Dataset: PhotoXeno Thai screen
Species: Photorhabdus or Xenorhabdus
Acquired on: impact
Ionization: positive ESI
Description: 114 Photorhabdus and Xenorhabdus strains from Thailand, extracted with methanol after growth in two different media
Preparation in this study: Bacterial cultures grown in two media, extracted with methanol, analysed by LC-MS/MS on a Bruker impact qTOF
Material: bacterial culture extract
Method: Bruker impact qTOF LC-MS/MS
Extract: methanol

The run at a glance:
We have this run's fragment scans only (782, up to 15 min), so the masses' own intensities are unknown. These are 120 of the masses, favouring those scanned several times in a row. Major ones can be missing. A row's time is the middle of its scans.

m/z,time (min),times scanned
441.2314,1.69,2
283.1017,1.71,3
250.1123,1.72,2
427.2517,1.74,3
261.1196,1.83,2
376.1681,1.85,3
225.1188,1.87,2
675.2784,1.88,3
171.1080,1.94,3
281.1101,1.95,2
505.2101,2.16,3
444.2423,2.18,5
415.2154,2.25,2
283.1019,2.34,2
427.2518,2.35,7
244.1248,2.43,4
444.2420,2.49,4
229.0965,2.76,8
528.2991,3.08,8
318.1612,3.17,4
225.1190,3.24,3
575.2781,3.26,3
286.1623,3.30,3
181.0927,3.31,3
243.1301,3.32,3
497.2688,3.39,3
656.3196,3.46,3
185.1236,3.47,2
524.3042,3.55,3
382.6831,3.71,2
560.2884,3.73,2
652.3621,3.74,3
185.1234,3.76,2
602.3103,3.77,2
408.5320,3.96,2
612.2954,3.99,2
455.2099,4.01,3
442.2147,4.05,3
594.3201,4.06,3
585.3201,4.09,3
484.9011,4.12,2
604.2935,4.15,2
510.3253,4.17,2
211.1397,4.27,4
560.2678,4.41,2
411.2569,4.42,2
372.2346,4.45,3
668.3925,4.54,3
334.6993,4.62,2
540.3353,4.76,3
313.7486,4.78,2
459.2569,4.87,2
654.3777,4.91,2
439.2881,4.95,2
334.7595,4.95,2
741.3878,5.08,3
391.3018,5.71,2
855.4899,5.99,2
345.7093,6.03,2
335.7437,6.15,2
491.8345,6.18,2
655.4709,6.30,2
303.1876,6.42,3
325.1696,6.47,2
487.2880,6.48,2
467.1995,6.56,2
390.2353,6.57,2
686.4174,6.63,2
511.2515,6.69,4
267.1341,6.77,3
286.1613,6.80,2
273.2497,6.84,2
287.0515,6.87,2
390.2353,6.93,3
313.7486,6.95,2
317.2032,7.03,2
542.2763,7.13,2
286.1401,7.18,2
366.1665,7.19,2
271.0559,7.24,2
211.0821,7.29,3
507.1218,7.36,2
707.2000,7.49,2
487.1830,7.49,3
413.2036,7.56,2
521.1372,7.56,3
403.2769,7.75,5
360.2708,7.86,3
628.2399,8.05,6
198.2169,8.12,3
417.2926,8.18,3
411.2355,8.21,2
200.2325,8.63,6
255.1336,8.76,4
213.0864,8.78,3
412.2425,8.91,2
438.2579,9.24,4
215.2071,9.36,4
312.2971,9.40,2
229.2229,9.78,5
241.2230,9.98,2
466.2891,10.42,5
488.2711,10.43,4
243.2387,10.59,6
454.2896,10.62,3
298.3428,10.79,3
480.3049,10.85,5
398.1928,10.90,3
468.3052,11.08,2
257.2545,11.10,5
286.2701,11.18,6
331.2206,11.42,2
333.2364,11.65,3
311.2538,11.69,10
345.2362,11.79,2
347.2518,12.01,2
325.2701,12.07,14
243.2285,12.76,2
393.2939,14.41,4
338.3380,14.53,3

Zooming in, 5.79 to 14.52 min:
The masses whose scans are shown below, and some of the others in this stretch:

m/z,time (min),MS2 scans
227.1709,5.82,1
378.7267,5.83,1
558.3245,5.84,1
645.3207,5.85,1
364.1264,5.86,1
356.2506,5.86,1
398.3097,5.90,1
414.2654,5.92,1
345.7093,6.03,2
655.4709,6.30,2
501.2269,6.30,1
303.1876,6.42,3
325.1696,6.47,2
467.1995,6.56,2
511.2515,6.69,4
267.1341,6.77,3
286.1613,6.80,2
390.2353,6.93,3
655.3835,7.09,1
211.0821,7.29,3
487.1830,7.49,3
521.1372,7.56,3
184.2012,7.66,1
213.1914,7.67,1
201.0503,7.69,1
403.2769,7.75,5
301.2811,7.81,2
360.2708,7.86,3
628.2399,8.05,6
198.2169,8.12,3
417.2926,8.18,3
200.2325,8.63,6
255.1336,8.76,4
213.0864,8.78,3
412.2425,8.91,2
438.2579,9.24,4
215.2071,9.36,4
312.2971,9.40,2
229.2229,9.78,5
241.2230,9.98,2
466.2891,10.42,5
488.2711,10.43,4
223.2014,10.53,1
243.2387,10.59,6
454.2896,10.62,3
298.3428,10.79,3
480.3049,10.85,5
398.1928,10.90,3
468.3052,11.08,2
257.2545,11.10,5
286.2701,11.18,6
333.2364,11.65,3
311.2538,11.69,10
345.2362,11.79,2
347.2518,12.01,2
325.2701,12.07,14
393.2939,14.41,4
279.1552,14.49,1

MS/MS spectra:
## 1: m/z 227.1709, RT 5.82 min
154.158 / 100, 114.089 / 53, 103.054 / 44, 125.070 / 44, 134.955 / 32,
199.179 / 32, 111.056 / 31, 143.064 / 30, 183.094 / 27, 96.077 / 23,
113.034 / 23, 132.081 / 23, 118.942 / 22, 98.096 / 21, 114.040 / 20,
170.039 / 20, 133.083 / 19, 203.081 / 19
Possibly a dimer of the ion at 114.089. By mass alone: 154.158 C10H20N+. No formula scored well. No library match.

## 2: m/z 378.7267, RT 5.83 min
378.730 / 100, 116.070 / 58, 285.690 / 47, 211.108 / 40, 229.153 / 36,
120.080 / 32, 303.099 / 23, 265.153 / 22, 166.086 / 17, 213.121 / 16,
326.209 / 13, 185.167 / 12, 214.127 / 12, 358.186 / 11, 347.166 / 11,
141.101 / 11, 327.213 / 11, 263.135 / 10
By mass alone: 116.070 C5H10NO2+. No formula scored well. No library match.

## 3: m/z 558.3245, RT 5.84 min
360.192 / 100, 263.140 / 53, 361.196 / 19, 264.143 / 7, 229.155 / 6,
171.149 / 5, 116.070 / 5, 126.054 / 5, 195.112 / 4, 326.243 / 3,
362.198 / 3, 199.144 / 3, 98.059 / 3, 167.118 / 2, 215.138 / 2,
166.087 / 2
[M+H]+ of C29H43N5O6; a weak lead is CC(C)C(N)C(=O)NC(C(=O)N1CCCC1C(=O)N1CCCC1C(=O)NC(Cc1ccccc1)C(=O)O)C(C)C or something close to it.
Peak formulas, by exact mass:
360.192 C19H26N3O4+ loss of C10H18N2O2
229.155 C11H21N2O3+
195.112 C10H15N2O2+
171.149 C9H19N2O+
126.054 C6H8NO2+
116.070 C5H10NO2+
Ranked candidates for C29H43N5O6 [M+H]+:
CC(C)C(N)C(=O)NC(C(=O)N1CCCC1C(=O)N1CCCC1C(=O)NC(Cc1ccccc1)C(=O)O)C(C)C, p=0.45
other, p=0.55

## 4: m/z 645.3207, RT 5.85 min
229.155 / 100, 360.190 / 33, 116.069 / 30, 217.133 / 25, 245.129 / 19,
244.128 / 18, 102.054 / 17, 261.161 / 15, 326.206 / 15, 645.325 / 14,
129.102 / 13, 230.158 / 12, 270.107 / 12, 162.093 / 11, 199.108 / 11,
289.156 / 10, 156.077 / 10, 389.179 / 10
By mass alone: 116.069 C5H10NO2+, 102.054 C4H8NO2+. No formula scored well. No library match.

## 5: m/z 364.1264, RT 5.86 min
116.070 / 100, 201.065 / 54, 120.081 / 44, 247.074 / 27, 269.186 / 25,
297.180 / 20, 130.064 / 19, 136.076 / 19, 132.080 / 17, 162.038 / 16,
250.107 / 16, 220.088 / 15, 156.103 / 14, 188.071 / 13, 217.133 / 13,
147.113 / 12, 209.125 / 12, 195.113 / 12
By mass alone: 156.103 C8H14NO2+, 116.070 C5H10NO2+. No formula scored well. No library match.

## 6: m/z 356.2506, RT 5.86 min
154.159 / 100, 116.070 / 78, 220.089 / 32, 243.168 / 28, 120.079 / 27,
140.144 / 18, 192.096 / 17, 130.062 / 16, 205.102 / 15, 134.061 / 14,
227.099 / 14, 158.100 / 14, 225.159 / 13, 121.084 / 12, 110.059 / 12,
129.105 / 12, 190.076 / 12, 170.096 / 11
Tentative composition C18H34N3O4+. A better scan would help confirm this.
Peak formulas, by exact mass:
243.168 C12H23N2O3+ loss of C6H11NO
227.099 C10H15N2O4+ loss of C8H19N
225.159 C12H21N2O2+ loss of C6H13NO2
192.096 C6H14N3O4+ loss of C12H20
170.096 C12H12N+
154.159 C10H20N+
140.144 C9H18N+
134.061 C8H8NO+
116.070 C5H10NO2+
110.059 C6H8NO+

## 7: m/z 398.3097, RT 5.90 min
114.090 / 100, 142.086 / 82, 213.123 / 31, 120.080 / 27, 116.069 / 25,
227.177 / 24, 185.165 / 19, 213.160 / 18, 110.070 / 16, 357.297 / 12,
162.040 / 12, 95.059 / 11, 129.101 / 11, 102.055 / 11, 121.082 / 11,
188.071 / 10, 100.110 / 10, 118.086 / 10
By mass alone: 118.086 C5H12NO2+, 116.069 C5H10NO2+, 102.055 C4H8NO2+, 100.110 C6H14N+. No formula scored well. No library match.

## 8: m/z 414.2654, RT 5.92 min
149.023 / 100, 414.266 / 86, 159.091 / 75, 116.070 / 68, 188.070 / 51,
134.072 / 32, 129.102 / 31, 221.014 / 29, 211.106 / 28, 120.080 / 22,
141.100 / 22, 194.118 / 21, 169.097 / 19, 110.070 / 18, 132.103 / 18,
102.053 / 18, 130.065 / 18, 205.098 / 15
By mass alone: 116.070 C5H10NO2+, 102.053 C4H8NO2+. No formula scored well. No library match.

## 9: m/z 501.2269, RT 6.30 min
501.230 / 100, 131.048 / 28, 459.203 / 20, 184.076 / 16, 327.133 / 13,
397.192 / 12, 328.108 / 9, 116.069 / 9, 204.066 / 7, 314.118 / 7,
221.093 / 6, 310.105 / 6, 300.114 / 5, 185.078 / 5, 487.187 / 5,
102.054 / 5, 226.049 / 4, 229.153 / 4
By mass alone: 116.069 C5H10NO2+, 102.054 C4H8NO2+. No formula scored well. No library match.

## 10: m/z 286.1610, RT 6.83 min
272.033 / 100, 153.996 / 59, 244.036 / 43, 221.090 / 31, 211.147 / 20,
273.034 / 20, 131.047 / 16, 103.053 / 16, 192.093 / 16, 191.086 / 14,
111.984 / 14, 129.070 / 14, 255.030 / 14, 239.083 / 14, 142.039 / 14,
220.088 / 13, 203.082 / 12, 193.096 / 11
Tentative composition C14H24NO5+. A better scan would help confirm this. Some main peaks are unassigned, so the spectrum may be mixed.

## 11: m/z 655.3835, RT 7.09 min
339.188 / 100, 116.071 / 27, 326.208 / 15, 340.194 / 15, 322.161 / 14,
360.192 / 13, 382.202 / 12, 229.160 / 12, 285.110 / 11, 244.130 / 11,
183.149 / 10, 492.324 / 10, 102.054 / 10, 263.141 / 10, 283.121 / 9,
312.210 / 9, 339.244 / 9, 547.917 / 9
By mass alone: 116.071 C5H10NO2+, 102.054 C4H8NO2+. No formula scored well. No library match.

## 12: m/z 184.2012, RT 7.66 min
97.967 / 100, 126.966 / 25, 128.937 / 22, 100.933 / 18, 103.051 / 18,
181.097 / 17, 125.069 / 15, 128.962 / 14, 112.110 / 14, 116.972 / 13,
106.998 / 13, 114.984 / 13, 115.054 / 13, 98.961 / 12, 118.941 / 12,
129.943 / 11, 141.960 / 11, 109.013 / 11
No formula scored well. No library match.

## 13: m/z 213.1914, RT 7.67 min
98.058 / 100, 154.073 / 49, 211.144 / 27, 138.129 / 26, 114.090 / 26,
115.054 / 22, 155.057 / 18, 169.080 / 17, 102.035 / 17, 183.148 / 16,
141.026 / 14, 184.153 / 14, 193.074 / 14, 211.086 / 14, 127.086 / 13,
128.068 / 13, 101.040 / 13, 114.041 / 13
No formula scored well. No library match.

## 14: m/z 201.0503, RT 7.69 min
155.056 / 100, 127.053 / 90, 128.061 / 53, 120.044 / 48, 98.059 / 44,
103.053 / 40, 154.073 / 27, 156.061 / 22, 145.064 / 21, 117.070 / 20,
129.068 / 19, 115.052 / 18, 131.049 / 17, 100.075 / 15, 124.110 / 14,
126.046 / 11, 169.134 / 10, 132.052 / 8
Mass differences fit C3H2O3 to 115.052. No formula scored well. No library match.

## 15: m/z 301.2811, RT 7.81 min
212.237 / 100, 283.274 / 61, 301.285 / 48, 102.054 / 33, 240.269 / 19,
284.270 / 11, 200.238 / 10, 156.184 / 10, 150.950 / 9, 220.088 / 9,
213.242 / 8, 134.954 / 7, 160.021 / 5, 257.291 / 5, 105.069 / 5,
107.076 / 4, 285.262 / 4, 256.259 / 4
By mass alone: 102.054 C4H8NO2+. Ranked ion formulas (unconfirmed): C17H37N2O2+ 0.16. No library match.

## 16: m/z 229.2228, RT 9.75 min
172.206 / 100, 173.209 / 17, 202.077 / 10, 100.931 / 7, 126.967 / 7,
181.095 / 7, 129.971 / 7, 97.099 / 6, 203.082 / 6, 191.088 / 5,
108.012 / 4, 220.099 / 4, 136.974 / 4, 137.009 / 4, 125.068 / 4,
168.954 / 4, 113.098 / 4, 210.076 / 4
By mass alone: 97.099 C7H13+. No formula scored well. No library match.

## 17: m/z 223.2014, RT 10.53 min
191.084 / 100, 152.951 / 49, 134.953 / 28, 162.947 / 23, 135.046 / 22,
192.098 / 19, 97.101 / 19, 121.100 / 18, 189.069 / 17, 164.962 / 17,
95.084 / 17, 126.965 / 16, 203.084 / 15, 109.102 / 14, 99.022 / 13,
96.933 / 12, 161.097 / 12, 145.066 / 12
No formula scored well. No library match.

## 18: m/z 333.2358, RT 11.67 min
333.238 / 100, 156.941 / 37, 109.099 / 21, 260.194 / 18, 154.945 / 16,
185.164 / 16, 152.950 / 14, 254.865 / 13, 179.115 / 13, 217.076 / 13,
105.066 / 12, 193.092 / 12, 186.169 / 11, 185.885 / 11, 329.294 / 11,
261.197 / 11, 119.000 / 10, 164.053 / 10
Ion formula C19H34NaO3+; adduct and structure open. This ion alone may not settle the call. Some main peaks are unassigned, so the spectrum may be mixed.

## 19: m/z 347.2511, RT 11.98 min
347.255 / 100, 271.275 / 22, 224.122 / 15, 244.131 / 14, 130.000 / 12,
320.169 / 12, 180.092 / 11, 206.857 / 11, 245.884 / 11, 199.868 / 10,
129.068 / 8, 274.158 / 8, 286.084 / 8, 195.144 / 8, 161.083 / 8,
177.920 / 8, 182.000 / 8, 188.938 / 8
Tentative composition C20H36NaO3+. This ion alone may not settle the call.

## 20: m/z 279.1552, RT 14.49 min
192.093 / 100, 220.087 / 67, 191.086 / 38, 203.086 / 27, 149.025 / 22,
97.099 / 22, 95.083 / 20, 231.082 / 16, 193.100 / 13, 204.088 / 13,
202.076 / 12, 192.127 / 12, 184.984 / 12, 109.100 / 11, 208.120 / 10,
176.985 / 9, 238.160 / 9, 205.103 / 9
By mass alone: 97.099 C7H13+. No formula scored well. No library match.

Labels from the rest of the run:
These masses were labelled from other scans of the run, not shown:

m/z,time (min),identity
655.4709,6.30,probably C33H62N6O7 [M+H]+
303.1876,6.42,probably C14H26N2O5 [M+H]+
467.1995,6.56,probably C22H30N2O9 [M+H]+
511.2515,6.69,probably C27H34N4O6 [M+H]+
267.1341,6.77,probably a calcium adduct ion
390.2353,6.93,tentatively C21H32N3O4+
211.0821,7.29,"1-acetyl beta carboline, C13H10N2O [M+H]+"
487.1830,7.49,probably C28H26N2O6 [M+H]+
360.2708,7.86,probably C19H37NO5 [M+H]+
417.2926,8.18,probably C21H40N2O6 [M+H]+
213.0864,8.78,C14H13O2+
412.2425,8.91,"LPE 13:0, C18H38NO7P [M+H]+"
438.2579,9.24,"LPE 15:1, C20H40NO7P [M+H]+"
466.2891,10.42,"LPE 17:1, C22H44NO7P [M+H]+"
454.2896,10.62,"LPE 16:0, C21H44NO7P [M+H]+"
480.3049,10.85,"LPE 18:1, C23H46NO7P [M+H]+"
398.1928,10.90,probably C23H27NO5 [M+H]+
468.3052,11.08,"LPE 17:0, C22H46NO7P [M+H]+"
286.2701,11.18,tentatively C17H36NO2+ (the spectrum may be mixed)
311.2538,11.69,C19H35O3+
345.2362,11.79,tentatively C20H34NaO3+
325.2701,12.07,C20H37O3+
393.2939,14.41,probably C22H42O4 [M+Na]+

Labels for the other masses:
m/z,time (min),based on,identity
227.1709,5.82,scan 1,unknown
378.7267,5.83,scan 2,unknown
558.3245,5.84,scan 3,"tentatively CC(C)C(N)C(=O)NC(C(=O)N1CCCC1C(=O)N1CCCC1C(=O)NC(Cc1ccccc1)C(=O)O)C(C)C or an isomer, C29H43N5O6 [M+H]+"
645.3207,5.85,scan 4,unknown
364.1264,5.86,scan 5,unknown
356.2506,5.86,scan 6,tentatively C18H34N3O4+
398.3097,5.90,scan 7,unknown
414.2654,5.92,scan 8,unknown
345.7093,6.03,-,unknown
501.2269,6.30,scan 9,unknown
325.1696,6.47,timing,probably [M+Na]+ of the molecule that gives 303.1876 (C14H26N2O5)
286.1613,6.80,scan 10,tentatively C14H24NO5+ (the spectrum may be mixed)
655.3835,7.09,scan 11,unknown
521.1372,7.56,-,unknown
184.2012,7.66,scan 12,unknown
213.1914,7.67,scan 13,unknown
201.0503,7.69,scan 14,unknown
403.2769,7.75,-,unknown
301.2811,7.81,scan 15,unknown
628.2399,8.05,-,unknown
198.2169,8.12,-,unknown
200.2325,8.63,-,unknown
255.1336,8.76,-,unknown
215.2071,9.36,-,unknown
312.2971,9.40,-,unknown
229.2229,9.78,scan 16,unknown
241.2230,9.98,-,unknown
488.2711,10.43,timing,probably [M+Na]+ of the molecule that gives 466.2891 (LPE 17:1)
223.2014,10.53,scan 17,unknown
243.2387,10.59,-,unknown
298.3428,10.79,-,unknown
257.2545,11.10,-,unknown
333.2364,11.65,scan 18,probably C19H34NaO3+ (the spectrum may be mixed)
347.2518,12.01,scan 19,tentatively C20H36NaO3+
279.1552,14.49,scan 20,unknown

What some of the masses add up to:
- At 6.42 min, 2 masses probably come from one molecule, C14H26N2O5: 303.1876 [M+H]+ and 325.1696 [M+Na]+.
- At 10.42 min, 2 masses probably come from one molecule, LPE 17:1 (C22H44NO7P): 466.2891 [M+H]+ and 488.2711 [M+Na]+.